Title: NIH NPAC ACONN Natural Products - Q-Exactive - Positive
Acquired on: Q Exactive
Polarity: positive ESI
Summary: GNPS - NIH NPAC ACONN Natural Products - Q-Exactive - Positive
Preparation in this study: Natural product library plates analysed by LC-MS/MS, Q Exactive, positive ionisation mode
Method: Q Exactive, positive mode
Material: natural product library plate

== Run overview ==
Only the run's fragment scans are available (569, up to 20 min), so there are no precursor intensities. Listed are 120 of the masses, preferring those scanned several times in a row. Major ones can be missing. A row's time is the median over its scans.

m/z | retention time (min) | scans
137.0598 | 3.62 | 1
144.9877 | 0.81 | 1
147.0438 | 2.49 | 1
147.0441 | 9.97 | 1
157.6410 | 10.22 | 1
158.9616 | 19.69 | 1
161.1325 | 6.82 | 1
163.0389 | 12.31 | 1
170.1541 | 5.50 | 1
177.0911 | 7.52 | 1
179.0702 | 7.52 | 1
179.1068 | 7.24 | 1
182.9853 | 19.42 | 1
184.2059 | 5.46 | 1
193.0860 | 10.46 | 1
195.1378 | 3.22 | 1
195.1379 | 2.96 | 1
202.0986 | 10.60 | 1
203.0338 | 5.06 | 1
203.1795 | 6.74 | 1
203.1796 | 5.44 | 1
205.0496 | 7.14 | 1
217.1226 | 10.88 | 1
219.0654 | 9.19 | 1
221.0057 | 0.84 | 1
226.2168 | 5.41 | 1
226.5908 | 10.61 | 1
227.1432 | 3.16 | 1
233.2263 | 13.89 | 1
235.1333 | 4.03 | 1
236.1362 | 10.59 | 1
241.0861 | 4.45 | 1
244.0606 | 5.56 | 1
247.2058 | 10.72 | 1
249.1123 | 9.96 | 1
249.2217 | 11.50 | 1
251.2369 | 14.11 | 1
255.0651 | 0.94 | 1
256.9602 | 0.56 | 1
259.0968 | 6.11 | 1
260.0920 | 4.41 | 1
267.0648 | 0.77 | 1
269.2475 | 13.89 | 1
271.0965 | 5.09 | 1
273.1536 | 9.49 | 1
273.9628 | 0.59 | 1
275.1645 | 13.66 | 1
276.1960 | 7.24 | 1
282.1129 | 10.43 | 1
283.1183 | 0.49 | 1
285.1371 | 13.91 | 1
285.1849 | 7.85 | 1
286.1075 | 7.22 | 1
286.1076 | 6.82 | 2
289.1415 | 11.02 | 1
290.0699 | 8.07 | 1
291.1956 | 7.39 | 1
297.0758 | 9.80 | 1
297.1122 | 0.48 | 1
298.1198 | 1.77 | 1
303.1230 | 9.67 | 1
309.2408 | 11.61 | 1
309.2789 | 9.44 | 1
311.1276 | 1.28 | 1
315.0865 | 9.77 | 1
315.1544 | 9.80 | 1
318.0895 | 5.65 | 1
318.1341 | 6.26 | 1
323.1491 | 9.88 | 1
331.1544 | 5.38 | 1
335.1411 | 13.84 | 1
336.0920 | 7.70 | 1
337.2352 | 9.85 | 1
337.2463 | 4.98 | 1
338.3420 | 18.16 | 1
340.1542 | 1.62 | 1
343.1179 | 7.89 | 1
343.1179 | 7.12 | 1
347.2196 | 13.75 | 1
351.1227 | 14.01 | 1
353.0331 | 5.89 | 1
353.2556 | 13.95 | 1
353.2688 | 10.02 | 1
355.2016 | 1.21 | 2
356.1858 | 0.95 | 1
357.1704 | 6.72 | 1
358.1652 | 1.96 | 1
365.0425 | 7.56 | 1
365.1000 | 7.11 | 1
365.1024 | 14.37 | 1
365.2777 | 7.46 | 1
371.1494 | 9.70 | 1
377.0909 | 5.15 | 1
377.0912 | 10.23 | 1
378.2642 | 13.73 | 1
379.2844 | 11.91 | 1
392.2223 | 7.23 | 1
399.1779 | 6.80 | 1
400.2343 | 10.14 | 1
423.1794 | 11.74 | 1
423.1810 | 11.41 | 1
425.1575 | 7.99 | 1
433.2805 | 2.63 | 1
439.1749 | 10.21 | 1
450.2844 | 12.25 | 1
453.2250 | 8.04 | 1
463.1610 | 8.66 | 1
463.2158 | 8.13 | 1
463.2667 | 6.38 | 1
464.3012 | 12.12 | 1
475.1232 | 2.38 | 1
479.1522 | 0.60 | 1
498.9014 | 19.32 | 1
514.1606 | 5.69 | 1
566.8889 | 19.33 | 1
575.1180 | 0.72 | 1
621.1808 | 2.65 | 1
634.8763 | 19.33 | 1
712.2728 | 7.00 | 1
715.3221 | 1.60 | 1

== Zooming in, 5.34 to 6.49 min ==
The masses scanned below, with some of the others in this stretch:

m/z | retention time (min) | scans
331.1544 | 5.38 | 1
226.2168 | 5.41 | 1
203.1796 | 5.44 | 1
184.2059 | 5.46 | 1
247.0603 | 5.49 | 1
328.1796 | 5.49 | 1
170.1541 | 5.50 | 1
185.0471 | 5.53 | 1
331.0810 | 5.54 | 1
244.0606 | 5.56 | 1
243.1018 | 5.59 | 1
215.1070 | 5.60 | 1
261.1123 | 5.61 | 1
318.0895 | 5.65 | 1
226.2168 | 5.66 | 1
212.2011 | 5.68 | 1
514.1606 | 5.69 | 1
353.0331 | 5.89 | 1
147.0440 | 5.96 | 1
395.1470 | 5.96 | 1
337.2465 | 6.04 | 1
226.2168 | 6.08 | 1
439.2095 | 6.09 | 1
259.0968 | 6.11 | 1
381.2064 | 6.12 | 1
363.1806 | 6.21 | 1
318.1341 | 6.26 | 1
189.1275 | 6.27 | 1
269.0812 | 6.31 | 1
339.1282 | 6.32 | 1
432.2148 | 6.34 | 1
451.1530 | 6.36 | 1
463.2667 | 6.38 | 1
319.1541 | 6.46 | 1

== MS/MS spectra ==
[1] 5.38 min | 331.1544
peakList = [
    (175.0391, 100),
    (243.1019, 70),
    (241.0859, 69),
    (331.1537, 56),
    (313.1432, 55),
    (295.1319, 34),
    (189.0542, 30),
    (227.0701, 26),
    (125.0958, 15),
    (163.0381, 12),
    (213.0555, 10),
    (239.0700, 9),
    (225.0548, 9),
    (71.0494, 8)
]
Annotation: Ion formula C19H23O5+; adduct and structure open. Estimated probability 1.00.
Assigned peaks: 71.0494: C4H7O+; 125.0958: C8H13O+; 163.0381: C9H7O3+ loss of C10H16O2; 175.0391: C10H7O3+ loss of C9H16O2; 189.0542: C11H9O3+ loss of C8H14O2; 213.0555: C13H9O3+ loss of C6H14O2; 227.0701: C14H11O3+ loss of C5H12O2; 241.0859: C15H13O3+ loss of C4H10O2; 243.1019: C15H15O3+ loss of C4H8O2; 295.1319: C19H19O3+ loss of 2 H2O; 313.1432: C19H21O4+ loss of H2O; 331.1537: C19H23O5+ precursor

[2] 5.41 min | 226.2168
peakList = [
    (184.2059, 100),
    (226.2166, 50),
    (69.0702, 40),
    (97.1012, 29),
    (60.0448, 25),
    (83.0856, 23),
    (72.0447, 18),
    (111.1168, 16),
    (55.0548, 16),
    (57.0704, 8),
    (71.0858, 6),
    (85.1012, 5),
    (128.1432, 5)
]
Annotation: Ion formula C14H28NO+; adduct and structure open. Estimated probability 1.00.
Assigned peaks: 55.0548: C4H7+ loss of C10H21NO; 57.0704: C4H9+ loss of C10H19NO; 60.0448: C2H6NO+ loss of C12H22; 69.0702: C5H9+ loss of C9H19NO; 71.0858: C5H11+ loss of C9H17NO; 72.0447: C3H6NO+ loss of C11H22; 83.0856: C6H11+ loss of C8H17NO; 85.1012: C6H13+ loss of C8H15NO; 97.1012: C7H13+ loss of C7H15NO; 111.1168: C8H15+ loss of C6H13NO; 128.1432: C8H18N+ loss of C6H10O; 184.2059: C12H26N+ loss of C2H2O; 226.2166: C14H28NO+ precursor

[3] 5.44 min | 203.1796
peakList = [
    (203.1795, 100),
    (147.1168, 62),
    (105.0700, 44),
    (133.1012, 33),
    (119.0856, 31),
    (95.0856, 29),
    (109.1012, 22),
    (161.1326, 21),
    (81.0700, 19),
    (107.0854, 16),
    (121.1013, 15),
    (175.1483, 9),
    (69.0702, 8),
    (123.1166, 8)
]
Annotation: Ion formula C15H23+; adduct and structure open. Estimated probability 1.00.
Assigned peaks: 69.0702: C5H9+ loss of C10H14; 81.0700: C6H9+ loss of C9H14; 95.0856: C7H11+ loss of C8H12; 105.0700: C8H9+ loss of C7H14; 107.0854: C8H11+ loss of C7H12; 109.1012: C8H13+ loss of C7H10; 119.0856: C9H11+ loss of C6H12; 121.1013: C9H13+ loss of C6H10; 123.1166: C9H15+ loss of C6H8; 133.1012: C10H13+ loss of C5H10; 147.1168: C11H15+ loss of C4H8; 161.1326: C12H17+ loss of C3H6; 175.1483: C13H19+ loss of C2H4; 203.1795: C15H23+ precursor

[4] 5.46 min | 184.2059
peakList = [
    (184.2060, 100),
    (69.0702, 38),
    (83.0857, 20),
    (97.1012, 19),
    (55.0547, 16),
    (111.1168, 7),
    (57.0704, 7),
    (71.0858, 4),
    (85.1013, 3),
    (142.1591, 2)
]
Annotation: Ion formula C12H26N+; adduct and structure open. Estimated probability 1.00.
Assigned peaks: 55.0547: C4H7+ loss of C8H19N; 57.0704: C4H9+ loss of C8H17N; 69.0702: C5H9+ loss of C7H17N; 71.0858: C5H11+ loss of C7H15N; 83.0857: C6H11+ loss of C6H15N; 85.1013: C6H13+ loss of C6H13N; 97.1012: C7H13+ loss of C5H13N; 111.1168: C8H15+ loss of C4H11N; 142.1591: C9H20N+ loss of C3H6; 184.2060: C12H26N+ precursor

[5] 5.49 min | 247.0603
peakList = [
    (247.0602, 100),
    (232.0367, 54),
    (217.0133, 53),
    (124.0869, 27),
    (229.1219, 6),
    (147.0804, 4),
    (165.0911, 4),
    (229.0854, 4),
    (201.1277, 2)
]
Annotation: Likely Isopimpinellin, COc1c2ccoc2c(OC)c2oc(=O)ccc12 (C13H10O5, [M+H]+). Estimated probability 0.71.
Ranked candidates for C13H10O5 [M+H]+: Isopimpinellin, COc1c2ccoc2c(OC)c2oc(=O)ccc12 (0.71); 3,4-dimethoxyfuro[3,2-g]chromen-7-one, COc1coc2cc3oc(=O)ccc3c(OC)c12 (0.04); other (0.25)
Assigned peaks: 147.0804: C10H11O+ loss of C3O4; 232.0367: C12H8O5+•; 247.0602: C13H11O5+ precursor

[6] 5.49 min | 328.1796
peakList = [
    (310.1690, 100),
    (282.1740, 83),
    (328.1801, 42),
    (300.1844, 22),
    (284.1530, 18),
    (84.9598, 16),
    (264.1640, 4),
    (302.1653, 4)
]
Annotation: Precursor loses H2O to 310.1690, CO to 300.1844, CH2O2 to 282.1740.

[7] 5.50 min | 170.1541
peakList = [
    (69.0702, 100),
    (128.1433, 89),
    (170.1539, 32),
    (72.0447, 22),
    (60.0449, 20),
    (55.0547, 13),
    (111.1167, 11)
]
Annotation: Ion formula C10H20NO+; adduct and structure open. Estimated probability 1.00.
Assigned peaks: 55.0547: C4H7+ loss of C6H13NO; 60.0449: C2H6NO+ loss of C8H14; 69.0702: C5H9+ loss of C5H11NO; 72.0447: C3H6NO+ loss of C7H14; 111.1167: C8H15+ loss of C2H5NO; 128.1433: C8H18N+ loss of C2H2O; 170.1539: C10H20NO+ precursor

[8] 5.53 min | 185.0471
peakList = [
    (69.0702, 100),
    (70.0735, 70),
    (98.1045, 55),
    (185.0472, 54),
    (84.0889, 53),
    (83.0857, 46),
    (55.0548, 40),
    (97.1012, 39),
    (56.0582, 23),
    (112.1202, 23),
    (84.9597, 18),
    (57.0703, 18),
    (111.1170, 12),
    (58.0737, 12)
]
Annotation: Fragments with one fitting formula: 69.0702 C5H9+, 57.0703 C4H9+.

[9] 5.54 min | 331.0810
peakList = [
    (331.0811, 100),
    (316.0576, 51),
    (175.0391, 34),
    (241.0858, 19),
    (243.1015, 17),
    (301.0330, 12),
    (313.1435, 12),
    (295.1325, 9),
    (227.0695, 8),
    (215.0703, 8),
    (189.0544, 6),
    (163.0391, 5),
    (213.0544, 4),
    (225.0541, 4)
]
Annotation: Ion formula C17H15O7+; adduct and structure open. Estimated probability 0.93. Likely class: Flavonoids.
Assigned peaks: 163.0391: C9H7O3+ loss of C8H8O4; 175.0391: C10H7O3+ loss of C7H8O4; 189.0544: C11H9O3+ loss of C6H6O4; 213.0544: C13H9O3+ loss of C4H6O4; 215.0703: C13H11O3+ loss of C4H4O4; 225.0541: C14H9O3+ loss of C3H6O4; 227.0695: C14H11O3+ loss of C3H4O4; 241.0858: C15H13O3+ loss of C2H2O4; 243.1015: C15H15O3+ loss of C2O4; 316.0576: C16H12O7+•; 331.0811: C17H15O7+ precursor

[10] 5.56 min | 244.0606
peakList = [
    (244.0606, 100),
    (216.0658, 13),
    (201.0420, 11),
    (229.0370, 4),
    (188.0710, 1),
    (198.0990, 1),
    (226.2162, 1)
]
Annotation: Ion C13H10NO4+, likely [M+H]+ of C13H9NO4; structure open. Estimated probability 0.83.
Assigned peaks: 188.0710: C11H10NO2+ loss of C2O2; 201.0420: C11H7NO3+•; 216.0658: C12H10NO3+ loss of CO; 229.0370: C12H7NO4+•; 244.0606: C13H10NO4+ precursor

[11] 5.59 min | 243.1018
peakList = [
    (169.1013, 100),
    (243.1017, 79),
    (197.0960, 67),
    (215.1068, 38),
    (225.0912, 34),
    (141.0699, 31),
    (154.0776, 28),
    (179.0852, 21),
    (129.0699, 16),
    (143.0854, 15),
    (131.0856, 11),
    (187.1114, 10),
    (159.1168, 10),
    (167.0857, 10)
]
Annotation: Ion formula C15H15O3+; adduct and structure open. Estimated probability 1.00.
Assigned peaks: 129.0699: C10H9+ loss of C5H6O3; 131.0856: C10H11+ loss of C5H4O3; 141.0699: C11H9+ loss of C4H6O3; 143.0854: C11H11+ loss of C4H4O3; 154.0776: C12H10+•; 159.1168: C12H15+ loss of C3O3; 167.0857: C13H11+ loss of C2H4O3; 169.1013: C13H13+ loss of C2H2O3; 179.0852: C14H11+ loss of CH2O2 + H2O; 187.1114: C13H15O+ loss of C2O2; 197.0960: C14H13O+ loss of CH2O2; 215.1068: C14H15O2+ loss of CO; 225.0912: C15H13O2+ loss of H2O; 243.1017: C15H15O3+ precursor

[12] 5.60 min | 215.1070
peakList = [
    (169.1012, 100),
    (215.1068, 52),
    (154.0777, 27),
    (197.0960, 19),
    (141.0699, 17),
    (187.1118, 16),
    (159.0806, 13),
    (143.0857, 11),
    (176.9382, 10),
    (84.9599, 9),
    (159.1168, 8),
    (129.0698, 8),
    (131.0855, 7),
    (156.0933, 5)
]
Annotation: Ion formula C14H15O2+; adduct and structure open. Estimated probability 1.00.
Assigned peaks: 129.0698: C10H9+ loss of C4H6O2; 131.0855: C10H11+ loss of C4H4O2; 141.0699: C11H9+ loss of C3H6O2; 143.0857: C11H11+ loss of C3H4O2; 154.0777: C12H10+•; 159.0806: C11H11O+ loss of C3H4O; 159.1168: C12H15+ loss of C2O2; 169.1012: C13H13+ loss of CH2O2; 187.1118: C13H15O+ loss of CO; 197.0960: C14H13O+ loss of H2O; 215.1068: C14H15O2+ precursor

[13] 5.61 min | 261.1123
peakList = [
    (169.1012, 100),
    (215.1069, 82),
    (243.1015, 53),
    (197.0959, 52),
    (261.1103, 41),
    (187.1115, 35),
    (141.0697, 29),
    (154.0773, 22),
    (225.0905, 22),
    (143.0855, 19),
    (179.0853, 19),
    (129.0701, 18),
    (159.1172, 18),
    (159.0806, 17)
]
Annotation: Ion formula C15H17O4+; adduct and structure open. Estimated probability 1.00.
Assigned peaks: 129.0701: C10H9+ loss of C5H8O4; 141.0697: C11H9+ loss of C4H8O4; 143.0855: C11H11+ loss of C4H6O4; 154.0773: C12H10+•; 159.0806: C11H11O+ loss of C4H6O3; 159.1172: C12H15+ loss of C3H2O4; 169.1012: C13H13+ loss of C2H4O4; 179.0853: C14H11+; 187.1115: C13H15O+ loss of C2H2O3; 197.0959: C14H13O+ loss of CH2O2 + H2O; 215.1069: C14H15O2+ loss of CH2O2; 225.0905: C15H13O2+ loss of 2 H2O; 243.1015: C15H15O3+ loss of H2O; 261.1103: C15H17O4+ precursor

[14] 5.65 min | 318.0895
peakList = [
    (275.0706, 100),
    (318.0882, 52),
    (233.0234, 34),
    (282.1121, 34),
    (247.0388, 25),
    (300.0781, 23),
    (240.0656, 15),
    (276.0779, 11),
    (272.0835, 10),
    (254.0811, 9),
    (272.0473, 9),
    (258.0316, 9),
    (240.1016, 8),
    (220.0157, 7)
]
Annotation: Ion formula C17H17ClNO3+; adduct and structure open. Estimated probability 0.99.
Assigned peaks: 220.0157: C11H7ClNO2+ loss of C6H10O; 233.0234: C12H8ClNO2+•; 240.0656: C14H10NO3+ loss of C3H7Cl; 240.1016: C15H14NO2+ loss of C2H3ClO; 247.0388: C13H10ClNO2+•; 254.0811: C15H12NO3+ loss of C2H5Cl; 258.0316: C14H9ClNO2+ loss of C3H8O; 272.0473: C15H11ClNO2+ loss of C2H6O; 272.0835: C16H15ClNO+ loss of CH2O2; 275.0706: C15H14ClNO2+•; 276.0779: C15H15ClNO2+ loss of C2H2O; 282.1121: C17H16NO3+ loss of HCl; 300.0781: C17H15ClNO2+ loss of H2O; 318.0882: C17H17ClNO3+ precursor

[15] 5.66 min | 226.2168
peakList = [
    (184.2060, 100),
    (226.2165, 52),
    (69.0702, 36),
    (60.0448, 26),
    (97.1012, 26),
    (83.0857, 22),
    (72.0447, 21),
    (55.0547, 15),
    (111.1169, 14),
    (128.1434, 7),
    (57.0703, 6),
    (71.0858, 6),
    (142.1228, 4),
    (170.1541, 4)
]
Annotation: Ion formula C14H28NO+; adduct and structure open. Estimated probability 1.00.
Assigned peaks: 55.0547: C4H7+ loss of C10H21NO; 57.0703: C4H9+ loss of C10H19NO; 60.0448: C2H6NO+ loss of C12H22; 69.0702: C5H9+ loss of C9H19NO; 71.0858: C5H11+ loss of C9H17NO; 72.0447: C3H6NO+ loss of C11H22; 83.0857: C6H11+ loss of C8H17NO; 97.1012: C7H13+ loss of C7H15NO; 111.1169: C8H15+ loss of C6H13NO; 128.1434: C8H18N+ loss of C6H10O; 142.1228: C8H16NO+ loss of C6H12; 170.1541: C10H20NO+ loss of C4H8; 184.2060: C12H26N+ loss of C2H2O; 226.2165: C14H28NO+ precursor

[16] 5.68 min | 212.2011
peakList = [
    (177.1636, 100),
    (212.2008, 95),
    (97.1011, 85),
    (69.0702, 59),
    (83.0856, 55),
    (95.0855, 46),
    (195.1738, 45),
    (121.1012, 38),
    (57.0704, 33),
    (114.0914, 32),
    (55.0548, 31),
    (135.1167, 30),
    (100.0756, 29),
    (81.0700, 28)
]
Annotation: Ion formula C13H26NO+; adduct and structure open. Estimated probability 1.00.
Assigned peaks: 55.0548: C4H7+ loss of C9H19NO; 57.0704: C4H9+ loss of C9H17NO; 69.0702: C5H9+ loss of C8H17NO; 81.0700: C6H9+ loss of C7H17NO; 83.0856: C6H11+ loss of C7H15NO; 95.0855: C7H11+ loss of C6H15NO; 97.1011: C7H13+ loss of C6H13NO; 100.0756: C5H10NO+ loss of C8H16; 114.0914: C6H12NO+ loss of C7H14; 135.1167: C10H15+; 177.1636: C13H21+ loss of H2O + NH3; 195.1738: C13H23O+ loss of NH3; 212.2008: C13H26NO+ precursor

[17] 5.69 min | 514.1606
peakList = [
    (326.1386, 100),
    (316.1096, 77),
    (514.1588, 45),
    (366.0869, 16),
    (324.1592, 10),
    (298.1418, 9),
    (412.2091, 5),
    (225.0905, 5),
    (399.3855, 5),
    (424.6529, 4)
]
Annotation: Formula candidates: C28H24N3O7+ 0.17; C25H30ClNNaO7+ 0.11.

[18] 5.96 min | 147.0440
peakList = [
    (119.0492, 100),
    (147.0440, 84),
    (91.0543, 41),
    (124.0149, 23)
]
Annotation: Ion formula C9H7O2+; adduct and structure open. Estimated probability 1.00.
Assigned peaks: 91.0543: C7H7+ loss of C2O2; 119.0492: C8H7O+ loss of CO; 147.0440: C9H7O2+ precursor

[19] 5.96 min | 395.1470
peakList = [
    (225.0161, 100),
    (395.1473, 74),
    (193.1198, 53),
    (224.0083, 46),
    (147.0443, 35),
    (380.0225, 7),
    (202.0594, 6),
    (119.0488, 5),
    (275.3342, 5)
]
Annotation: Ion C21H24NaO6+, likely [M+Na]+ of C21H24O6; structure open. Estimated probability 0.94.
Ranked candidates for C21H24O6 [M+Na]+: CC(=CCOc1c2occc2cc2ccc(=O)oc12)CCC(O)C(C)(C)O (0.45); 6',7'-Dihydroxybergamottin, CC(=CCOc1c2ccoc2cc2oc(=O)ccc12)CCC(O)C(C)(C)O (0.20); CC(=CCOc1c2occc2cc2ccc(=O)oc12)CC(O)CC(C)(C)O (0.03); other (0.32)
Assigned peaks: 119.0488: C8H7O+; 147.0443: C9H7O2+; 193.1198: C10H18NaO2+; 225.0161: C11H6NaO4+ loss of C10H18O2; 395.1473: C21H24NaO6+ precursor

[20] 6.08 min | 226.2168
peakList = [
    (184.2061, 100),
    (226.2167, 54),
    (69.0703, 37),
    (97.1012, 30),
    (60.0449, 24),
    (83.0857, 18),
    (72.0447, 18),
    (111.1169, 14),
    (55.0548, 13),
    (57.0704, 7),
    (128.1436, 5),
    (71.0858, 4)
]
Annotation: Ion formula C14H28NO+; adduct and structure open. Estimated probability 1.00.
Assigned peaks: 55.0548: C4H7+ loss of C10H21NO; 57.0704: C4H9+ loss of C10H19NO; 60.0449: C2H6NO+ loss of C12H22; 69.0703: C5H9+ loss of C9H19NO; 71.0858: C5H11+ loss of C9H17NO; 72.0447: C3H6NO+ loss of C11H22; 83.0857: C6H11+ loss of C8H17NO; 97.1012: C7H13+ loss of C7H15NO; 111.1169: C8H15+ loss of C6H13NO; 128.1436: C8H18N+ loss of C6H10O; 184.2061: C12H26N+ loss of C2H2O; 226.2167: C14H28NO+ precursor

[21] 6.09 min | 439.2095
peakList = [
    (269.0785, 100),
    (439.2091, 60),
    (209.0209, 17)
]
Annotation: Ion formula C24H32NaO6+; adduct and structure open. Estimated probability 0.98.
Assigned peaks: 209.0209: C11H6NaO3+; 269.0785: C14H14NaO4+ loss of C10H18O2; 439.2091: C24H32NaO6+ precursor

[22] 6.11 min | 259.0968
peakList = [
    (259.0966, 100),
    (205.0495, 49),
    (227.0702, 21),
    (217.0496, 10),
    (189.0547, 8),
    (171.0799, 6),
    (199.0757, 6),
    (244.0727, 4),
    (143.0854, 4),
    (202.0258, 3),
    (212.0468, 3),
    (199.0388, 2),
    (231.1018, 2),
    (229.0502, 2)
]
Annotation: Ion formula C15H15O4+; adduct and structure open. Estimated probability 1.00.
Assigned peaks: 143.0854: C11H11+ loss of C4H4O4; 171.0799: C12H11O+ loss of C3H4O3; 189.0547: C11H9O3+ loss of C4H6O; 199.0388: C12H7O3+ loss of C3H8O; 199.0757: C13H11O2+ loss of C2H4O2; 205.0495: C11H9O4+ loss of C4H6; 217.0496: C12H9O4+ loss of C3H6; 227.0702: C14H11O3+ loss of CH4O; 229.0502: C13H9O4+ loss of C2H6; 231.1018: C14H15O3+ loss of CO; 259.0966: C15H15O4+ precursor

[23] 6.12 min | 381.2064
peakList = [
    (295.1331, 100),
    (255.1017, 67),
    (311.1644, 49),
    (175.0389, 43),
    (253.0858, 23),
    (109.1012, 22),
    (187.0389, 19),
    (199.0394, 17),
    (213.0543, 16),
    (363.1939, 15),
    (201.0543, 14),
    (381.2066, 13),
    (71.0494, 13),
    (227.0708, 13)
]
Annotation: Ion formula C24H29O4+; adduct and structure open. Estimated probability 0.92.
Assigned peaks: 71.0494: C4H7O+; 109.1012: C8H13+; 175.0389: C10H7O3+; 187.0389: C11H7O3+ loss of C13H22O; 199.0394: C12H7O3+ loss of C12H22O; 201.0543: C12H9O3+ loss of C12H20O; 213.0543: C13H9O3+ loss of C11H20O; 227.0708: C14H11O3+ loss of C10H18O; 253.0858: C16H13O3+ loss of C8H16O; 255.1017: C16H15O3+ loss of C8H14O; 295.1331: C19H19O3+ loss of C5H10O; 311.1644: C20H23O3+ loss of C4H6O; 381.2066: C24H29O4+ precursor

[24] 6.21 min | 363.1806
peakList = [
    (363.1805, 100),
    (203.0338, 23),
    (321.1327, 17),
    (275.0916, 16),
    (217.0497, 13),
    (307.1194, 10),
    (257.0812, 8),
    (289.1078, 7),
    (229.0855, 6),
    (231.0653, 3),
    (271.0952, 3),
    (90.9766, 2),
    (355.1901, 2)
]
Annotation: Ion formula C20H27O6+; adduct and structure open. Estimated probability 0.93.
Assigned peaks: 203.0338: C11H7O4+ loss of C9H20O2; 217.0497: C12H9O4+ loss of C8H18O2; 229.0855: C14H13O3+ loss of C6H14O3; 231.0653: C13H11O4+ loss of C7H16O2; 275.0916: C15H15O5+ loss of C5H12O; 289.1078: C16H17O5+ loss of C4H10O; 321.1327: C17H21O6+ loss of C3H6; 363.1805: C20H27O6+ precursor

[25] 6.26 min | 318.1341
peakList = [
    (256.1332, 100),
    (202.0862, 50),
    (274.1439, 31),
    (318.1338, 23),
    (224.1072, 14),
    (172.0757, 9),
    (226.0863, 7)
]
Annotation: Tentative composition C17H20NO5+. Estimated probability 0.66.
Assigned peaks: 172.0757: C11H10NO+ loss of C6H10O4; 202.0862: C12H12NO2+ loss of C5H8O3; 224.1072: C15H14NO+ loss of C2H6O4; 226.0863: C14H12NO2+ loss of C3H8O3; 256.1332: C16H18NO2+ loss of CH2O3; 274.1439: C16H20NO3+ loss of CO2; 318.1338: C17H20NO5+ precursor

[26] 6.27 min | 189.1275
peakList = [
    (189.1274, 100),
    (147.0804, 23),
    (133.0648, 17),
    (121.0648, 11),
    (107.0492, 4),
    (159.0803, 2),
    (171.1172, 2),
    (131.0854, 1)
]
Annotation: Ion formula C13H17O+; adduct and structure open. Estimated probability 1.00.
Assigned peaks: 107.0492: C7H7O+ loss of C6H10; 121.0648: C8H9O+ loss of C5H8; 131.0854: C10H11+ loss of C3H6O; 133.0648: C9H9O+ loss of C4H8; 147.0804: C10H11O+ loss of C3H6; 159.0803: C11H11O+ loss of C2H6; 171.1172: C13H15+ loss of H2O; 189.1274: C13H17O+ precursor

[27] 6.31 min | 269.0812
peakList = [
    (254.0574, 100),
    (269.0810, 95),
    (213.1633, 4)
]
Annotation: Ion formula C16H13O4+; adduct and structure open. Estimated probability 0.97.
Ranked candidates for C16H12O4 [M+H]+: 8-hydroxy-7-methoxyflavone, COc1ccc2c(=O)cc(-c3ccccc3)oc2c1O (0.09); Rubiadin 1-methyl ether, COc1c(C)c(O)cc2c1C(=O)c1ccccc1C2=O (0.05); Trigraecum, COc1cc2c(=O)cc(-c3ccccc3)oc2cc1O (0.03); other (0.83)
Assigned peaks: 254.0574: C15H10O4+•; 269.0810: C16H13O4+ precursor

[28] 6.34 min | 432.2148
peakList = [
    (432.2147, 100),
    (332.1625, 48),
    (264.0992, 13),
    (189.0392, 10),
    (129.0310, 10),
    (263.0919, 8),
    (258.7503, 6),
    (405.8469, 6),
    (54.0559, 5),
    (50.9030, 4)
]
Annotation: Formula candidates: C20H35NO7P+ 0.30.

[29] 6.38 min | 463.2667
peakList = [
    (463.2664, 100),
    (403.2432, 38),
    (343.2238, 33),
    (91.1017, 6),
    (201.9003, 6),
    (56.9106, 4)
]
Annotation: Tentative composition C24H40NaO7+.

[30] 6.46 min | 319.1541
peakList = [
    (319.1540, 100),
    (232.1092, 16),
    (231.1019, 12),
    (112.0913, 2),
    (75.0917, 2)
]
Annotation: Ion C18H23O5+, likely [M+H]+ of C18H22O5; structure open. Estimated probability 0.73.
Ranked candidates for C18H22O5 [M+H]+: ethyl 3-(5,6,7-trimethoxynaphthalen-2-yl)propanoate, CCOC(=O)CCc1ccc2c(OC)c(OC)c(OC)cc2c1 (0.33); CCOC(=O)CC1(C)C2=C(CCCC2=O)OC2=C1C(=O)CCC2 (0.09); ethyl 3-(6,7,8-trimethoxynaphthalen-2-yl)propanoate, CCOC(=O)CCc1ccc2cc(OC)c(OC)c(OC)c2c1 (0.06); CCCc1cc(O)c2c(C)c(CCC(=O)OCC)c(=O)oc2c1 (0.05); other (0.47)
Assigned peaks: 231.1019: C14H15O3+ loss of C4H8O2; 232.1092: C14H16O3+•; 319.1540: C18H23O5+ precursor

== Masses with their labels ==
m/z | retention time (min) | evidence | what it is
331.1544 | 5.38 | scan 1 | C19H23O5+
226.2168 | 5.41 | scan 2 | C14H28NO+
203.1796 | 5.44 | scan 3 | C15H23+
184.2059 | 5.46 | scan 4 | C12H26N+
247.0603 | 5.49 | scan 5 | likely Isopimpinellin, C13H10O5 [M+H]+
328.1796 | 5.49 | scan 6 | no label
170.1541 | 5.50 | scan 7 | C10H20NO+
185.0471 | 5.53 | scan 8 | no label
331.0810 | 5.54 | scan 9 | C17H15O7+
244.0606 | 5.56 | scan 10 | probably C13H9NO4 [M+H]+
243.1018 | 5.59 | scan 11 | C15H15O3+
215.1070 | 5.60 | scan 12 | C14H15O2+
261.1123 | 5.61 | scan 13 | C15H17O4+
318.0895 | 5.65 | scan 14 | C17H17ClNO3+
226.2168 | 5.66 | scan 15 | C14H28NO+
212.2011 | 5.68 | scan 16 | C13H26NO+
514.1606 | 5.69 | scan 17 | no label
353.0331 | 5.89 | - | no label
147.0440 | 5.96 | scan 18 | C9H7O2+
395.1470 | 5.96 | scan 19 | probably C21H24O6 [M+Na]+
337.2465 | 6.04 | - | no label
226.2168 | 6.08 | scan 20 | C14H28NO+
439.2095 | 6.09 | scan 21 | C24H32NaO6+
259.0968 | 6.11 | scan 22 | C15H15O4+
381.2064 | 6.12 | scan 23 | C24H29O4+
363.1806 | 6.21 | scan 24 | C20H27O6+
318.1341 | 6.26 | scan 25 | tentatively C17H20NO5+
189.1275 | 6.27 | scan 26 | C13H17O+
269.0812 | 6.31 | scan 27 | C16H13O4+
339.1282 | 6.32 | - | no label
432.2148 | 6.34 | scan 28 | no label
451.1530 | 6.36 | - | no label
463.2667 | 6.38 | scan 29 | tentatively C24H40NaO7+
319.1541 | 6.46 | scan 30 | probably C18H22O5 [M+H]+